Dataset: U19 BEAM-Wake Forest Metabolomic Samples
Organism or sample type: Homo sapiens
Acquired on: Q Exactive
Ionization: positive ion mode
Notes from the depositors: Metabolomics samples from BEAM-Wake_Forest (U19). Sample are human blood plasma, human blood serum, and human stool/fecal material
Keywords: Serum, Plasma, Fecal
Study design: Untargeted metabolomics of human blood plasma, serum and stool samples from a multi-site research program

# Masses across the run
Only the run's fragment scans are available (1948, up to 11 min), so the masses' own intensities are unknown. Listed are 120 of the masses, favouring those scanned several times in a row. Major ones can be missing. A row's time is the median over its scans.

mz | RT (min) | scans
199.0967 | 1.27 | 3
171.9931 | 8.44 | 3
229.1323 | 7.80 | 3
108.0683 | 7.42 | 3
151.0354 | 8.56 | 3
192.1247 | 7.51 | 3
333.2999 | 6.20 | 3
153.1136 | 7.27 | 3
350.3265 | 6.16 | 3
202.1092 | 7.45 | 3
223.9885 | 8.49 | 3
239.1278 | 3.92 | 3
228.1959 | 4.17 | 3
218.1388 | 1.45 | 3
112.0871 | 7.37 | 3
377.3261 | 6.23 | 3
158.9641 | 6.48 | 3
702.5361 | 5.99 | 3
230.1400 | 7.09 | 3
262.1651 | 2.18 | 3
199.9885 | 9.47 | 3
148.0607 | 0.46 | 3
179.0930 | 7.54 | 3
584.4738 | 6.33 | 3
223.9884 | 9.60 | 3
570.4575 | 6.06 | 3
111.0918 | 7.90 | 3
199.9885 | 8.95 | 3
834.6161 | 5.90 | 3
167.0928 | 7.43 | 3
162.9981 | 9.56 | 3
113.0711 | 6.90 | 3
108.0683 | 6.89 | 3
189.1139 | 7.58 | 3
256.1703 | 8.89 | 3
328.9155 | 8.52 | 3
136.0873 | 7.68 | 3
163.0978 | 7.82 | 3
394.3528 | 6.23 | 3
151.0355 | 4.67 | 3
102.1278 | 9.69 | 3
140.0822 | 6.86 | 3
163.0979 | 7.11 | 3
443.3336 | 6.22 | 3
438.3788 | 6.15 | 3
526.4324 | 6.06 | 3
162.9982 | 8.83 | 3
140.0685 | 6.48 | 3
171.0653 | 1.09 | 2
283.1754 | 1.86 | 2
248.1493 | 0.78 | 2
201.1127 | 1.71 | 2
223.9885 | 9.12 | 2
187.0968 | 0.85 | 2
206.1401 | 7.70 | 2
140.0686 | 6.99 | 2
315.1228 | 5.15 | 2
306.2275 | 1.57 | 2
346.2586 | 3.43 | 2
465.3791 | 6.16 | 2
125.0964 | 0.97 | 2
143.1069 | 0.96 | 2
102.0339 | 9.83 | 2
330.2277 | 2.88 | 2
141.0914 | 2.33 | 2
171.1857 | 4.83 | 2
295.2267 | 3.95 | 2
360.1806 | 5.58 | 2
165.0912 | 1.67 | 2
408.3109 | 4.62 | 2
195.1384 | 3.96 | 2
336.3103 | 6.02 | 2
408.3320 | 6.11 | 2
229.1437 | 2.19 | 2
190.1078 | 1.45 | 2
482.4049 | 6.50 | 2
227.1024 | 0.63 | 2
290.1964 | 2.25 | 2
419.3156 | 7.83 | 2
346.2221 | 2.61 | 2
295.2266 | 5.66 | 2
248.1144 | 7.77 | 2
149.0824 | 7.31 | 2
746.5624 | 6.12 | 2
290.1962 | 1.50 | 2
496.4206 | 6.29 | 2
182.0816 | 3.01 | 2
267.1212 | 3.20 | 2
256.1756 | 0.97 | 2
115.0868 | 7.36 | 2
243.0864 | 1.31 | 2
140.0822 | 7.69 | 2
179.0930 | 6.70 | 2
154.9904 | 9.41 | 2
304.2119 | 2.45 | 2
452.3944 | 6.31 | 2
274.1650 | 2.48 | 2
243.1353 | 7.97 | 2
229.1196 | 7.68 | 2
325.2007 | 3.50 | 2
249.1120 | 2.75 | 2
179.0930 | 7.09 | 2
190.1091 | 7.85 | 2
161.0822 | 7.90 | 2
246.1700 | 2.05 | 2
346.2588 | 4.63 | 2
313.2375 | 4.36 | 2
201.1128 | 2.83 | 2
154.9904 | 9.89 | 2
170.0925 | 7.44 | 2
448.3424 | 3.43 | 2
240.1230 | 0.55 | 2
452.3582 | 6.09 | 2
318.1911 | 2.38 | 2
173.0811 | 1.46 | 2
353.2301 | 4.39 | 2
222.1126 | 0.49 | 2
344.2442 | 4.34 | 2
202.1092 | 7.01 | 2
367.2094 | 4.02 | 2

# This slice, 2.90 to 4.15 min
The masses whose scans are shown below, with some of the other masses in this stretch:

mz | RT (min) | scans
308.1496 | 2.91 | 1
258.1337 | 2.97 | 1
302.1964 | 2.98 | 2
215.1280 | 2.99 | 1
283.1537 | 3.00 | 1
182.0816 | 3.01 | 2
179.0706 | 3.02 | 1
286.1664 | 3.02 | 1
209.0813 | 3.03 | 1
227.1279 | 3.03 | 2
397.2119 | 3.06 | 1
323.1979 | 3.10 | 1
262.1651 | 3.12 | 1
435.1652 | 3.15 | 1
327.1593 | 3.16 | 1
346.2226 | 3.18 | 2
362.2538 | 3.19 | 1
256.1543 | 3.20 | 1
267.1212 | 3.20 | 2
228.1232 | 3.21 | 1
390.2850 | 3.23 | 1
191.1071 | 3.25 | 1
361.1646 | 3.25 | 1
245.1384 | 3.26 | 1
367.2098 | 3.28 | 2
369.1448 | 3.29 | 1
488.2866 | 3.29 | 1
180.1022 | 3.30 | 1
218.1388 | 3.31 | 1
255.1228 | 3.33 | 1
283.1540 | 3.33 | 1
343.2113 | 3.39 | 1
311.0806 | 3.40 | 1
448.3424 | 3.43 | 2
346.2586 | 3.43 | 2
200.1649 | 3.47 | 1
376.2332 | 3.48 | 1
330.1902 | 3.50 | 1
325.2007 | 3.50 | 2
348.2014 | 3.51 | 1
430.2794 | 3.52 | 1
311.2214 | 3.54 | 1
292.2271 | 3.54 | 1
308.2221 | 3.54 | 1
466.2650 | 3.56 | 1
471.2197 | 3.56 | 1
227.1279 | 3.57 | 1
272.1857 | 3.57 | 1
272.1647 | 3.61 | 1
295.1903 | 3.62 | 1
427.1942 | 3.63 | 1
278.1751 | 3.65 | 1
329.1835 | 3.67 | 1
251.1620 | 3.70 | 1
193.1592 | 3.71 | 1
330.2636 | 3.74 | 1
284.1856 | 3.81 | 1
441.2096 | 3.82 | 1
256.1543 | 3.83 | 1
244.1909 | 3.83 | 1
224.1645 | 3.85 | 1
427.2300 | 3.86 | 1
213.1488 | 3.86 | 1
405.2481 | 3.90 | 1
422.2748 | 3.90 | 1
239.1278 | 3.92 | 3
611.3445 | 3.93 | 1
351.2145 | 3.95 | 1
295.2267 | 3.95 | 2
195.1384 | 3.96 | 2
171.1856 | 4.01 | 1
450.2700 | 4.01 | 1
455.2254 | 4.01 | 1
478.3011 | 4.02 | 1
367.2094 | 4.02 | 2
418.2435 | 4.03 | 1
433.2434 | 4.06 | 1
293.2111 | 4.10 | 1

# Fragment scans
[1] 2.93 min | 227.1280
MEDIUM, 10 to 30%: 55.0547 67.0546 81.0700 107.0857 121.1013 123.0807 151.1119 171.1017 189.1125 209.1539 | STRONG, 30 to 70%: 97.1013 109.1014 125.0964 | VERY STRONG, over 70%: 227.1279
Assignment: The ion is C12H19O4+.
Fragment ions: m/z 55.0547 C4H7+ | m/z 67.0546 C5H7+ | m/z 81.0700 C6H9+ | m/z 97.1013 C7H13+ | m/z 107.0857 C8H11+ | m/z 109.1014 C8H13+ | m/z 121.1013 C9H13+ | m/z 123.0807 C8H11O+ | m/z 125.0964 C8H13O+ | m/z 151.1119 C10H15O+ (loss of C2H4O3) | m/z 171.1017 C9H15O3+ (loss of C3H4O) | m/z 189.1125 C9H17O4+ (loss of C3H2) | m/z 227.1279 C12H19O4+ precursor

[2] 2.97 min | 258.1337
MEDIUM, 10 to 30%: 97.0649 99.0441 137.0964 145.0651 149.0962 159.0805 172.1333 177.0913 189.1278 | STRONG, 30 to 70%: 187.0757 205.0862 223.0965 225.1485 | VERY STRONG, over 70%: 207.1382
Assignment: Ion formula probably C12H20NO5+.
Fragment ions: m/z 97.0649 C6H9O+ | m/z 99.0441 C5H7O2+ | m/z 137.0964 C9H13O+ | m/z 145.0651 C10H9O+ | m/z 149.0962 C10H13O+ | m/z 159.0805 C11H11O+ | m/z 172.1333 C9H18NO2+ (loss of C3H2O3) | m/z 177.0913 C11H13O2+ | m/z 187.0757 C12H11O2+ | m/z 205.0862 C12H13O3+ (loss of 2 H2O + NH3) | m/z 223.0965 C12H15O4+ (loss of H2O + NH3)

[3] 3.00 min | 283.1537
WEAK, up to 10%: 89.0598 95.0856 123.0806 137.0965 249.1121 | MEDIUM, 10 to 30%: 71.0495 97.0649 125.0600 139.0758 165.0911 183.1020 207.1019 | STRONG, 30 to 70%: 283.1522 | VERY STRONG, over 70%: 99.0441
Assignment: The ion is C15H23O5+.
Fragment ions: m/z 71.0495 C4H7O+ | m/z 89.0598 C4H9O2+ | m/z 95.0856 C7H11+ | m/z 97.0649 C6H9O+ | m/z 99.0441 C5H7O2+ | m/z 123.0806 C8H11O+ | m/z 125.0600 C7H9O2+ | m/z 137.0965 C9H13O+ | m/z 139.0758 C8H11O2+ | m/z 165.0911 C10H13O2+ | m/z 183.1020 C10H15O3+ | m/z 207.1019 C12H15O3+ (loss of C3H8O2) | m/z 249.1121 C14H17O4+ | m/z 283.1522 C15H23O5+ precursor

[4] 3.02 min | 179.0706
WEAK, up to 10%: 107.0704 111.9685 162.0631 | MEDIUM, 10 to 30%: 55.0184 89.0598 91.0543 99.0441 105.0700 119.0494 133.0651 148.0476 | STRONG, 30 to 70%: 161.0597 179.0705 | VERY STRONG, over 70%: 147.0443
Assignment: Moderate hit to Coniferyl aldehyde, c1cc(C=CC=O)cc(OC)c1O; C10H10O3 as [M+H]+. The formula is firmer than the structure. (Phenols).
Fragment ions: m/z 55.0184 C3H3O+ | m/z 91.0543 C7H7+ (loss of C3H4O3) | m/z 105.0700 C8H9+ (loss of C2H2O3) | m/z 119.0494 C8H7O+ (loss of C2H4O2) | m/z 133.0651 C9H9O+ (loss of CH2O2) | m/z 147.0443 C9H7O2+ (loss of CH4O) | m/z 161.0597 C10H9O2+ (loss of H2O) | m/z 179.0705 C10H11O3+ precursor

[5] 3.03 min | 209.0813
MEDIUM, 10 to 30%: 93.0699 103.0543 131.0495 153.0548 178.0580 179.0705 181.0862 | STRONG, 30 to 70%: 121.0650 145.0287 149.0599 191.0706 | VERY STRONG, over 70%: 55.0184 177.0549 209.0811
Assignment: Tentative: Sinapaldehyde (C11H12O4, [M+H]+), COc1cc(C=CC=O)cc(OC)c1O, or a close isomer. Class: Benzenoids / Phenols.
Fragment ions: m/z 55.0184 C3H3O+ | m/z 93.0699 C7H9+ | m/z 103.0543 C8H7+ | m/z 121.0650 C8H9O+ (loss of C3H4O3) | m/z 131.0495 C9H7O+ (loss of C2H6O3) | m/z 145.0287 C9H5O2+ | m/z 149.0599 C9H9O2+ (loss of C2H4O2) | m/z 153.0548 C8H9O3+ (loss of C3H4O) | m/z 177.0549 C10H9O3+ (loss of CH4O) | m/z 191.0706 C11H11O3+ (loss of H2O) | m/z 209.0811 C11H13O4+ precursor

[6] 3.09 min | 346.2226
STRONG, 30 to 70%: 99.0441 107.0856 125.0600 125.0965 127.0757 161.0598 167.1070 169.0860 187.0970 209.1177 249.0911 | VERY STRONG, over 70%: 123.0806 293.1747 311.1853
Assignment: The ion is C17H32NO6+.
Fragment ions: m/z 99.0441 C5H7O2+ | m/z 107.0856 C8H11+ | m/z 123.0806 C8H11O+ | m/z 125.0600 C7H9O2+ | m/z 125.0965 C8H13O+ | m/z 127.0757 C7H11O2+ | m/z 161.0598 C10H9O2+ | m/z 167.1070 C10H15O2+ | m/z 169.0860 C9H13O3+ | m/z 187.0970 C9H15O4+ | m/z 293.1747 C17H25O4+ (loss of 2 H2O + NH3) | m/z 311.1853 C17H27O5+ (loss of H2O + NH3)

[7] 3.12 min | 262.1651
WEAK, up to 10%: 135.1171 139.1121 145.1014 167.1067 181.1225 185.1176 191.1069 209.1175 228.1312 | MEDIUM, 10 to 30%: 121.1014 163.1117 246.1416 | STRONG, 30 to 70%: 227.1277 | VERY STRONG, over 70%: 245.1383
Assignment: The ion is C12H24NO5+.
Fragment ions: m/z 121.1014 C9H13+ | m/z 135.1171 C10H15+ | m/z 139.1121 C9H15O+ | m/z 145.1014 C11H13+ | m/z 163.1117 C11H15O+ | m/z 167.1067 C10H15O2+ | m/z 181.1225 C11H17O2+ | m/z 185.1176 C10H17O3+ (loss of C2H7NO2) | m/z 191.1069 C12H15O2+ | m/z 209.1175 C12H17O3+ (loss of 2 H2O + NH3) | m/z 227.1277 C12H19O4+ (loss of H2O + NH3) | m/z 245.1383 C12H21O5+ (loss of NH3)

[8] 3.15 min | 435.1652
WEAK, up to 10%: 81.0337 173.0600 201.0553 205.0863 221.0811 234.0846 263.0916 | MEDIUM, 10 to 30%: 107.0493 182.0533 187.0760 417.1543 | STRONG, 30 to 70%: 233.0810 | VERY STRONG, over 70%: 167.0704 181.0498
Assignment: C22H27O9+; most likely C22H26O9 as [M+H]+. No structure assigned. Likely class: Furanoid lignans.
Fragment ions: m/z 81.0337 C5H5O+ | m/z 107.0493 C7H7O+ | m/z 167.0704 C9H11O3+ | m/z 173.0600 C11H9O2+ | m/z 181.0498 C9H9O4+ | m/z 187.0760 C12H11O2+ | m/z 201.0553 C12H9O3+ | m/z 205.0863 C12H13O3+ | m/z 221.0811 C12H13O4+ | m/z 233.0810 C13H13O4+ | m/z 263.0916 C14H15O5+ | m/z 417.1543 C22H25O8+ (loss of H2O)
Ranked candidates for C22H26O9 [M+H]+: Ciwujiatone, COc1cc(C(=O)C2COC(c3cc(OC)c(O)c(OC)c3)C2CO)cc(OC)c1O: 0.45 | COc1cc(C2OCC3C2COC3(O)c2cc(OC)c(O)c(OC)c2)cc(OC)c1O (in silico): 0.03 | none of these: 0.52

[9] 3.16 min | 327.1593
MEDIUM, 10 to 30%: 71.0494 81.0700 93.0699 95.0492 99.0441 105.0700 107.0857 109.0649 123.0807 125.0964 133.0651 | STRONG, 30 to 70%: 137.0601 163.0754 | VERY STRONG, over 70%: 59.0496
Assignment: Ion formula probably C20H23O4+.
Fragment ions: m/z 59.0496 C3H7O+ | m/z 71.0494 C4H7O+ | m/z 81.0700 C6H9+ | m/z 93.0699 C7H9+ | m/z 95.0492 C6H7O+ | m/z 99.0441 C5H7O2+ | m/z 105.0700 C8H9+ | m/z 107.0857 C8H11+ | m/z 109.0649 C7H9O+ | m/z 123.0807 C8H11O+ | m/z 125.0964 C8H13O+ | m/z 133.0651 C9H9O+ | m/z 137.0601 C8H9O2+ | m/z 163.0754 C10H11O2+

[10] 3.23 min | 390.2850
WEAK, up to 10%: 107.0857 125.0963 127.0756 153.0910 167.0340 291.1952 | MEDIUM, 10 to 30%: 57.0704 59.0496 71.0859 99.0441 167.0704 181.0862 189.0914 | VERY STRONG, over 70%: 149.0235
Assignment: The ion is C20H40NO6+.
Fragment ions: m/z 57.0704 C4H9+ | m/z 59.0496 C3H7O+ | m/z 71.0859 C5H11+ | m/z 99.0441 C5H7O2+ | m/z 107.0857 C8H11+ | m/z 125.0963 C8H13O+ | m/z 127.0756 C7H11O2+ | m/z 149.0235 C8H5O3+ | m/z 153.0910 C9H13O2+ | m/z 167.0340 C8H7O4+ | m/z 167.0704 C9H11O3+ | m/z 181.0862 C10H13O3+ | m/z 189.0914 C12H13O2+ | m/z 291.1952 C18H27O3+

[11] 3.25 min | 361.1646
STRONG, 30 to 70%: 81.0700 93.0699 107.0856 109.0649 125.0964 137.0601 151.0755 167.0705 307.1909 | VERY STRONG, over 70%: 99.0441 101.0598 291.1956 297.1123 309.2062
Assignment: The ion is C20H25O6+.
Fragment ions: m/z 81.0700 C6H9+ | m/z 93.0699 C7H9+ | m/z 99.0441 C5H7O2+ | m/z 101.0598 C5H9O2+ | m/z 107.0856 C8H11+ | m/z 109.0649 C7H9O+ | m/z 125.0964 C8H13O+ | m/z 137.0601 C8H9O2+ | m/z 151.0755 C9H11O2+ | m/z 167.0705 C9H11O3+ | m/z 297.1123 C18H17O4+

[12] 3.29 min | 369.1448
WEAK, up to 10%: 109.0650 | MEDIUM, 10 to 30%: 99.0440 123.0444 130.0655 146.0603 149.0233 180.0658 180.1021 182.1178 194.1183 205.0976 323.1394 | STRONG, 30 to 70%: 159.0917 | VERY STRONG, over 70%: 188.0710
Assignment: C20H21N2O5+; most likely C20H20N2O5 as [M+H]+. No structure assigned. Likely class: Carboxylic acids and derivatives.
Fragment ions: m/z 99.0440 C5H7O2+ | m/z 109.0650 C7H9O+ | m/z 123.0444 C7H7O2+ | m/z 130.0655 C9H8N+ | m/z 146.0603 C9H8NO+ | m/z 149.0233 C8H5O3+ | m/z 159.0917 C10H11N2+ | m/z 180.0658 C9H10NO3+ | m/z 180.1021 C10H14NO2+ | m/z 182.1178 C10H16NO2+ | m/z 188.0710 C11H10NO2+ | m/z 194.1183 C11H16NO2+ | m/z 205.0976 C11H13N2O2+ | m/z 323.1394 C19H19N2O3+ (loss of CH2O2)

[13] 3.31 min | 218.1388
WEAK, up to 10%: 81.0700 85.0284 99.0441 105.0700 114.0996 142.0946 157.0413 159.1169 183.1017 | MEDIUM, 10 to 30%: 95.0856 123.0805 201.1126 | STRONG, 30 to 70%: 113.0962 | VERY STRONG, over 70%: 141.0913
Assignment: The ion is C10H20NO4+.
Fragment ions: m/z 81.0700 C6H9+ | m/z 85.0284 C4H5O2+ | m/z 95.0856 C7H11+ | m/z 99.0441 C5H7O2+ | m/z 105.0700 C8H9+ | m/z 113.0962 C7H13O+ | m/z 123.0805 C8H11O+ | m/z 141.0913 C8H13O2+ (loss of C2H7NO2) | m/z 183.1017 C10H15O3+ (loss of H2O + NH3) | m/z 201.1126 C10H17O4+ (loss of NH3)

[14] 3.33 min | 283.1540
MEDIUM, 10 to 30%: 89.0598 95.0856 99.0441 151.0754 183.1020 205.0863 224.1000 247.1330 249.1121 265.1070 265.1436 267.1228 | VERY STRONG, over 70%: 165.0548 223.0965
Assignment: The ion is C15H23O5+.
Fragment ions: m/z 89.0598 C4H9O2+ | m/z 95.0856 C7H11+ | m/z 99.0441 C5H7O2+ | m/z 151.0754 C9H11O2+ | m/z 165.0548 C9H9O3+ | m/z 183.1020 C10H15O3+ | m/z 205.0863 C12H13O3+ | m/z 223.0965 C12H15O4+ (loss of C3H8O) | m/z 247.1330 C15H19O3+ (loss of 2 H2O) | m/z 249.1121 C14H17O4+ | m/z 265.1436 C15H21O4+ (loss of H2O) | m/z 267.1228 C14H19O5+ (loss of CH4)

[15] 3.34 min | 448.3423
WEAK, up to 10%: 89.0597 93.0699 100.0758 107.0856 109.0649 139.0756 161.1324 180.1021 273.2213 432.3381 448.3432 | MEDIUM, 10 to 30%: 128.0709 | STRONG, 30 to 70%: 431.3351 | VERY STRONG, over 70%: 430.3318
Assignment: The ion is C27H46NO4+. Likely class: Steroids and steroid derivatives.
Fragment ions: m/z 128.0709 C6H10NO2+ | m/z 430.3318 C27H44NO3+ (loss of H2O) | m/z 448.3432 C27H46NO4+ precursor

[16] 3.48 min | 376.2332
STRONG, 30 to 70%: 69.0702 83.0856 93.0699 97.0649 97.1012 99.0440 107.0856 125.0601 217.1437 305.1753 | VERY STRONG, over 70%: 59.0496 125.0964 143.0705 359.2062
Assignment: C18H34NO7+; most likely C18H30O7 as [M+NH4]+. No structure assigned.
Fragment ions: m/z 59.0496 C3H7O+ | m/z 69.0702 C5H9+ | m/z 83.0856 C6H11+ | m/z 93.0699 C7H9+ | m/z 97.0649 C6H9O+ | m/z 97.1012 C7H13+ | m/z 99.0440 C5H7O2+ | m/z 107.0856 C8H11+ | m/z 125.0601 C7H9O2+ | m/z 125.0964 C8H13O+ | m/z 143.0705 C7H11O3+ | m/z 217.1437 C11H21O4+ | m/z 305.1753 C18H25O4+ | m/z 359.2062 C18H31O7+ (loss of NH3)

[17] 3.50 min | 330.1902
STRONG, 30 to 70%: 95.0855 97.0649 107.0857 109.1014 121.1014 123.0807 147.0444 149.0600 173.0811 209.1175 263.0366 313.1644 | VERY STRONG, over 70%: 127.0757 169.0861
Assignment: C16H28NO6+; most likely C16H24O6 as [M+NH4]+. No structure assigned.
Fragment ions: m/z 95.0855 C7H11+ | m/z 97.0649 C6H9O+ | m/z 107.0857 C8H11+ | m/z 109.1014 C8H13+ | m/z 121.1014 C9H13+ | m/z 123.0807 C8H11O+ | m/z 127.0757 C7H11O2+ | m/z 147.0444 C9H7O2+ | m/z 149.0600 C9H9O2+ | m/z 169.0861 C9H13O3+ | m/z 173.0811 C8H13O4+ | m/z 209.1175 C12H17O3+ | m/z 313.1644 C16H25O6+ (loss of NH3)

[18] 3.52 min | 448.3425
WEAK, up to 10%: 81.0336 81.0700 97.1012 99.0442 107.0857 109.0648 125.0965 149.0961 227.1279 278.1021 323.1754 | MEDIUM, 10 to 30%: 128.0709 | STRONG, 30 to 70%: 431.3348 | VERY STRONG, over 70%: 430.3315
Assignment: The ion is C27H46NO4+.
Fragment ions: m/z 81.0336 C5H5O+ | m/z 81.0700 C6H9+ | m/z 97.1012 C7H13+ | m/z 99.0442 C5H7O2+ | m/z 107.0857 C8H11+ | m/z 109.0648 C7H9O+ | m/z 125.0965 C8H13O+ | m/z 128.0709 C6H10NO2+ | m/z 149.0961 C10H13O+ | m/z 227.1279 C12H19O4+ | m/z 430.3315 C27H44NO3+ (loss of H2O)

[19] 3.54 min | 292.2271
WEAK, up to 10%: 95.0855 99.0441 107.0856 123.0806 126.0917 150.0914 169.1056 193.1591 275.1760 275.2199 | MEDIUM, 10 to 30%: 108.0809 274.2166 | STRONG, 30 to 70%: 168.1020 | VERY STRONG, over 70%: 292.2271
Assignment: The ion is C18H30NO2+.
Fragment ions: m/z 95.0855 C7H11+ | m/z 99.0441 C5H7O2+ | m/z 107.0856 C8H11+ | m/z 108.0809 C7H10N+ | m/z 123.0806 C8H11O+ | m/z 126.0917 C7H12NO+ | m/z 150.0914 C9H12NO+ | m/z 168.1020 C9H14NO2+ | m/z 193.1591 C13H21O+ (loss of C5H9NO) | m/z 274.2166 C18H28NO+ (loss of H2O) | m/z 292.2271 C18H30NO2+ precursor

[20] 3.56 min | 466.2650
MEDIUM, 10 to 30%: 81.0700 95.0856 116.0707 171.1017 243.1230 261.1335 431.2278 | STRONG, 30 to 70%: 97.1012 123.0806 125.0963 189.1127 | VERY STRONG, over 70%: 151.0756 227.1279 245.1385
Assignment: The ion is C21H40NO10+.
Fragment ions: m/z 81.0700 C6H9+ | m/z 95.0856 C7H11+ | m/z 97.1012 C7H13+ | m/z 123.0806 C8H11O+ | m/z 125.0963 C8H13O+ | m/z 151.0756 C9H11O2+ | m/z 171.1017 C9H15O3+ | m/z 189.1127 C9H17O4+ | m/z 227.1279 C12H19O4+ | m/z 243.1230 C12H19O5+ | m/z 245.1385 C12H21O5+ | m/z 261.1335 C12H21O6+ | m/z 431.2278 C21H35O9+ (loss of H2O + NH3)

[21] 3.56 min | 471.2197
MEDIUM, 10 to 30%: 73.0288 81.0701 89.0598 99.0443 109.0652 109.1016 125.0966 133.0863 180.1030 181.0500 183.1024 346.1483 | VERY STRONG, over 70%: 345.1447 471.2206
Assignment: Low-mass fragments fit 133.0863 C6H13O3+, 125.0966 C8H13O+, 109.1016 C8H13+, 109.0652 C7H9O+, 99.0443 C5H7O2+, 89.0598 C4H9O2+, 81.0701 C6H9+, 73.0288 C3H5O2+. Often a marker: 133.0863 (polyethylene glycol unit), 89.0598 (polyethylene glycol unit); isomers are possible.

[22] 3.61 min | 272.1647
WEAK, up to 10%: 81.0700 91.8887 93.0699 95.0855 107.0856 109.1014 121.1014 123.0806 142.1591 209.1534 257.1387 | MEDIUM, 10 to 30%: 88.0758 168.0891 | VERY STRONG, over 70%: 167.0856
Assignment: The ion is C17H22NO2+. Likely class: Benzene and substituted derivatives.
Fragment ions: m/z 81.0700 C6H9+ | m/z 88.0758 C4H10NO+ | m/z 93.0699 C7H9+ | m/z 95.0855 C7H11+ | m/z 107.0856 C8H11+ | m/z 109.1014 C8H13+ | m/z 121.1014 C9H13+ | m/z 123.0806 C8H11O+ | m/z 167.0856 C13H11+
Ranked candidates: Diphenhydramine-N-oxide, C[N+](C)([O-])CCOC(c1ccccc1)c1ccccc1 as [M+H]+: 0.16 | (4-phenylphenyl)methyl butanoate, CCCC(=O)OCc1ccc(-c2ccccc2)cc1 as [M+NH4]+: 0.10 | none of these: 0.74

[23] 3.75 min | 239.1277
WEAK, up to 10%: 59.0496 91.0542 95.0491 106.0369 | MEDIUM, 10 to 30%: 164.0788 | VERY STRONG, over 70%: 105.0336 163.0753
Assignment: C13H19O4+; most likely C13H18O4 as [M+H]+. No structure assigned. Likely class: Benzene and substituted derivatives.
Fragment ions: m/z 105.0336 C7H5O+ | m/z 163.0753 C10H11O2+ (loss of C3H8O2)

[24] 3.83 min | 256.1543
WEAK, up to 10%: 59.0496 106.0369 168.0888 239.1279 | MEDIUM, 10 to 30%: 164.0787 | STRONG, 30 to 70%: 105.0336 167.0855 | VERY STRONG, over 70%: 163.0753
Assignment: The ion is C13H22NO4+. Likely class: Benzene and substituted derivatives.
Fragment ions: m/z 105.0336 C7H5O+ | m/z 163.0753 C10H11O2+ | m/z 167.0855 C13H11+

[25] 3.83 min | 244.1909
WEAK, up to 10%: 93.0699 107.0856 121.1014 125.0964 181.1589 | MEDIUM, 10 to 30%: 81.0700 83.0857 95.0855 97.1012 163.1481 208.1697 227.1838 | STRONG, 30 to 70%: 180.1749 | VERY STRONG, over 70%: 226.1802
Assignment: C13H26NO3+; most likely C13H25NO3 as [M+H]+. No structure assigned. Likely class: Fatty Acyls.
Fragment ions: m/z 81.0700 C6H9+ | m/z 83.0857 C6H11+ | m/z 93.0699 C7H9+ | m/z 95.0855 C7H11+ | m/z 97.1012 C7H13+ | m/z 107.0856 C8H11+ | m/z 121.1014 C9H13+ | m/z 125.0964 C8H13O+ | m/z 163.1481 C12H19+ | m/z 180.1749 C12H22N+ (loss of CH2O2 + H2O) | m/z 181.1589 C12H21O+ (loss of CH5NO2) | m/z 208.1697 C13H22NO+ (loss of 2 H2O) | m/z 226.1802 C13H24NO2+ (loss of H2O)
Ranked candidates for C13H25NO3 [M+H]+: 13-amino-13-oxotridecanoic acid, NC(=O)CCCCCCCCCCCC(=O)O (in silico): 0.21 | none of these: 0.79

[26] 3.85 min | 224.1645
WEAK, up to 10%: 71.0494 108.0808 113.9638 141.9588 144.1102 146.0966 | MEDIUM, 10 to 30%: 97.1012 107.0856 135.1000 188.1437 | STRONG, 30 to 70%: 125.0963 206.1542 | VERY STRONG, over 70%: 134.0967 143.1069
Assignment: The ion is C13H22NO2+.
Fragment ions: m/z 71.0494 C4H7O+ | m/z 97.1012 C7H13+ | m/z 107.0856 C8H11+ | m/z 108.0808 C7H10N+ | m/z 125.0963 C8H13O+ (loss of C5H9NO) | m/z 134.0967 C9H12N+ (loss of C4H10O2) | m/z 143.1069 C8H15O2+ (loss of C5H7N) | m/z 146.0966 C10H12N+ | m/z 188.1437 C13H18N+ (loss of 2 H2O) | m/z 206.1542 C13H20NO+ (loss of H2O)

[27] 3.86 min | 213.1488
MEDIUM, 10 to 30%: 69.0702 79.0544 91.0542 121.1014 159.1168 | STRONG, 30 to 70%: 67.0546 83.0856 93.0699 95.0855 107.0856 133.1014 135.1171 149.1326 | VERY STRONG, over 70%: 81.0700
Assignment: The ion is C12H21O3+.
Fragment ions: m/z 67.0546 C5H7+ | m/z 69.0702 C5H9+ | m/z 79.0544 C6H7+ | m/z 81.0700 C6H9+ | m/z 83.0856 C6H11+ | m/z 91.0542 C7H7+ | m/z 93.0699 C7H9+ | m/z 95.0855 C7H11+ | m/z 107.0856 C8H11+ | m/z 121.1014 C9H13+ (loss of C3H8O3) | m/z 133.1014 C10H13+ | m/z 135.1171 C10H15+ (loss of C2H6O3) | m/z 149.1326 C11H17+ (loss of CH2O2 + H2O) | m/z 159.1168 C12H15+ (loss of 3 H2O)

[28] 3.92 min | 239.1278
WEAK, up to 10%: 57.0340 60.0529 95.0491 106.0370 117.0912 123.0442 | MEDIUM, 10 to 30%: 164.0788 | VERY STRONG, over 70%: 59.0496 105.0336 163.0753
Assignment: C13H19O4+; most likely C13H18O4 as [M+H]+. No structure assigned. Likely class: Benzene and substituted derivatives.
Fragment ions: m/z 59.0496 C3H7O+ | m/z 105.0336 C7H5O+ | m/z 117.0912 C6H13O2+ | m/z 163.0753 C10H11O2+ (loss of C3H8O2)
Ranked candidates for C13H18O4 [M+H]+: 1-(1-hydroxypropan-2-yloxy)propan-2-yl benzoate, CC(CO)OCC(C)OC(=O)c1ccccc1: 0.05 | 3-(3-hydroxypropoxy)propyl benzoate, O=C(OCCCOCCCO)c1ccccc1: 0.04 | 1-(2-hydroxypropoxy)propan-2-yl benzoate, CC(O)COCC(C)OC(=O)c1ccccc1: 0.03 | none of these: 0.88

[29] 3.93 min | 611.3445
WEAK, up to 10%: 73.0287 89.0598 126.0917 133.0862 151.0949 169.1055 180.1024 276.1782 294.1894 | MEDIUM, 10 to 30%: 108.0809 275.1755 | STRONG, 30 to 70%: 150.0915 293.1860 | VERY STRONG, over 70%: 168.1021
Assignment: Ion formula probably C33H47N4O7+. Likely class: Tetrapyrroles and derivatives.
Fragment ions: m/z 73.0287 C3H5O2+ | m/z 108.0809 C7H10N+ | m/z 126.0917 C7H12NO+ | m/z 150.0915 C9H12NO+ | m/z 168.1021 C9H14NO2+ | m/z 180.1024 C10H14NO2+ | m/z 275.1755 C16H23N2O2+ | m/z 293.1860 C16H25N2O3+

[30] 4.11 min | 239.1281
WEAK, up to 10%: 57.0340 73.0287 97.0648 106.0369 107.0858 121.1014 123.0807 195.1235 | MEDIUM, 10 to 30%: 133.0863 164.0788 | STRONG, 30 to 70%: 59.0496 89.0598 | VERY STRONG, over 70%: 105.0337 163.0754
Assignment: C13H19O4+; most likely C13H18O4 as [M+H]+. No structure assigned.
Fragment ions: m/z 59.0496 C3H7O+ | m/z 73.0287 C3H5O2+ | m/z 89.0598 C4H9O2+ | m/z 105.0337 C7H5O+ | m/z 107.0858 C8H11+ | m/z 121.1014 C9H13+ | m/z 123.0807 C8H11O+ | m/z 133.0863 C6H13O3+ | m/z 163.0754 C10H11O2+ (loss of C3H8O2)
Ranked candidates for C13H18O4 [M+H]+: 2-[2-(2-methoxyethoxy)ethoxy]-1-phenylethanone, COCCOCCOCC(=O)c1ccccc1: 0.14 | 1-(2-hydroxypropoxy)propan-2-yl benzoate, CC(O)COCC(C)OC(=O)c1ccccc1: 0.09 | none of these: 0.77

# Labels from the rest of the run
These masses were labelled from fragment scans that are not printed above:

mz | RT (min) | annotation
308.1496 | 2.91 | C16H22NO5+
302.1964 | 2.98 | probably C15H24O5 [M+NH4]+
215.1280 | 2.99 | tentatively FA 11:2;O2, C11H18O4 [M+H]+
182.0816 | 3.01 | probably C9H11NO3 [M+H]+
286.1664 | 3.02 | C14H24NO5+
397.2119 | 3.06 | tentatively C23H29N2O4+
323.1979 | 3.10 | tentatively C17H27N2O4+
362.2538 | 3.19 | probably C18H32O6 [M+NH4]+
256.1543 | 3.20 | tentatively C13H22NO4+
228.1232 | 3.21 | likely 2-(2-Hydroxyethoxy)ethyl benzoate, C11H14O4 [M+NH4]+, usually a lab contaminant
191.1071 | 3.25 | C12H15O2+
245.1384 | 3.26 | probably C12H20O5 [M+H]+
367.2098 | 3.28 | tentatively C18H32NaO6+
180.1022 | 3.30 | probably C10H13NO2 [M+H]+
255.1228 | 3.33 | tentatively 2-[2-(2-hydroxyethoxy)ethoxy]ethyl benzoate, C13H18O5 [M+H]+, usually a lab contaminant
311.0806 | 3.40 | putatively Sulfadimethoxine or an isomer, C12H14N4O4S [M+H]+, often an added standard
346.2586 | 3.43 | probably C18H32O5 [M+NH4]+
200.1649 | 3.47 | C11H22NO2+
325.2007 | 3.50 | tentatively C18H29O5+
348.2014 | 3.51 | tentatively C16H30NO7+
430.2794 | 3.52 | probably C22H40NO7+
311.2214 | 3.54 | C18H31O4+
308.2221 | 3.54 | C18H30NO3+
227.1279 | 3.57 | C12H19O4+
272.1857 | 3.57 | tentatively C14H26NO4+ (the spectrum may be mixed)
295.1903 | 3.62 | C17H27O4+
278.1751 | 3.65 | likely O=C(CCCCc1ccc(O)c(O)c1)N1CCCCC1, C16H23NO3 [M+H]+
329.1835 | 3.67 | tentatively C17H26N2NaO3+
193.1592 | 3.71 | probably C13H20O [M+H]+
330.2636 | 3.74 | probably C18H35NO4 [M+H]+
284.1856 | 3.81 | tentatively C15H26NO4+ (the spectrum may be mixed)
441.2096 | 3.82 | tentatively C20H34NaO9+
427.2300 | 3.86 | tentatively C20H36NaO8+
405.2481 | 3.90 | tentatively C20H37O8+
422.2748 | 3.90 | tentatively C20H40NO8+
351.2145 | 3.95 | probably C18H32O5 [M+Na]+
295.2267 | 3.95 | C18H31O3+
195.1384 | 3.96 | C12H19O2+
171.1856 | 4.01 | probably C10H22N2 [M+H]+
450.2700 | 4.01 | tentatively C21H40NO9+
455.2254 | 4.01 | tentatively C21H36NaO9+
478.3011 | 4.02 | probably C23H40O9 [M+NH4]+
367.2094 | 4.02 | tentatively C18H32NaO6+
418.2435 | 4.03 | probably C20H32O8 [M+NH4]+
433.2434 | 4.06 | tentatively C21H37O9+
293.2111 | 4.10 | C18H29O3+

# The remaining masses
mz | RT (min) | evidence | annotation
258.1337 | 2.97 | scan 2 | tentatively C12H20NO5+
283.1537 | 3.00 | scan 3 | C15H23O5+
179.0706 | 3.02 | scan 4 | tentatively Coniferyl aldehyde or an isomer, C10H10O3 [M+H]+
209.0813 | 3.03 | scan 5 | tentatively Sinapaldehyde or an isomer, C11H12O4 [M+H]+
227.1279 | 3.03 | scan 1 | C12H19O4+
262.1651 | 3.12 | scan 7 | C12H24NO5+
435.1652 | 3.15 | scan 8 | probably C22H26O9 [M+H]+
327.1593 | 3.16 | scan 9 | tentatively C20H23O4+
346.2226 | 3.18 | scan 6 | C17H32NO6+
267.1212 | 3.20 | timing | probably [M+Na]+ of the molecule that gives 245.1384 (C12H20O5)
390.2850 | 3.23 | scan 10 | C20H40NO6+
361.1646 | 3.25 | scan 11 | C20H25O6+
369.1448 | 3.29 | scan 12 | probably C20H20N2O5 [M+H]+
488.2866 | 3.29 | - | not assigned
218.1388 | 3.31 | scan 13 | C10H20NO4+
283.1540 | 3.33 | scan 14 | C15H23O5+
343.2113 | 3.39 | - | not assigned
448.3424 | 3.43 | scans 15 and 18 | C27H46NO4+
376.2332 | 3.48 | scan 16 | probably C18H30O7 [M+NH4]+
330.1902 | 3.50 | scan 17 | probably C16H24O6 [M+NH4]+
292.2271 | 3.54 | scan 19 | C18H30NO2+
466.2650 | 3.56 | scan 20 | C21H40NO10+
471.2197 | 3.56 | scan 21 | not assigned
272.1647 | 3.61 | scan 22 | C17H22NO2+
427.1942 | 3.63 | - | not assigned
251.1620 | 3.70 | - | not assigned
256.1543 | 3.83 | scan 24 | C13H22NO4+
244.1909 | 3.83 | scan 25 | probably C13H25NO3 [M+H]+
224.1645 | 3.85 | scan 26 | C13H22NO2+
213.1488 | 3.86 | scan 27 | C12H21O3+
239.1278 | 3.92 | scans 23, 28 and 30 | probably C13H18O4 [M+H]+
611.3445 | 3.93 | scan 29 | tentatively C33H47N4O7+

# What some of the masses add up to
- At 3.26 min, 2 masses probably come from one molecule, C12H20O5: 245.1384 [M+H]+ and 267.1212 [M+Na]+.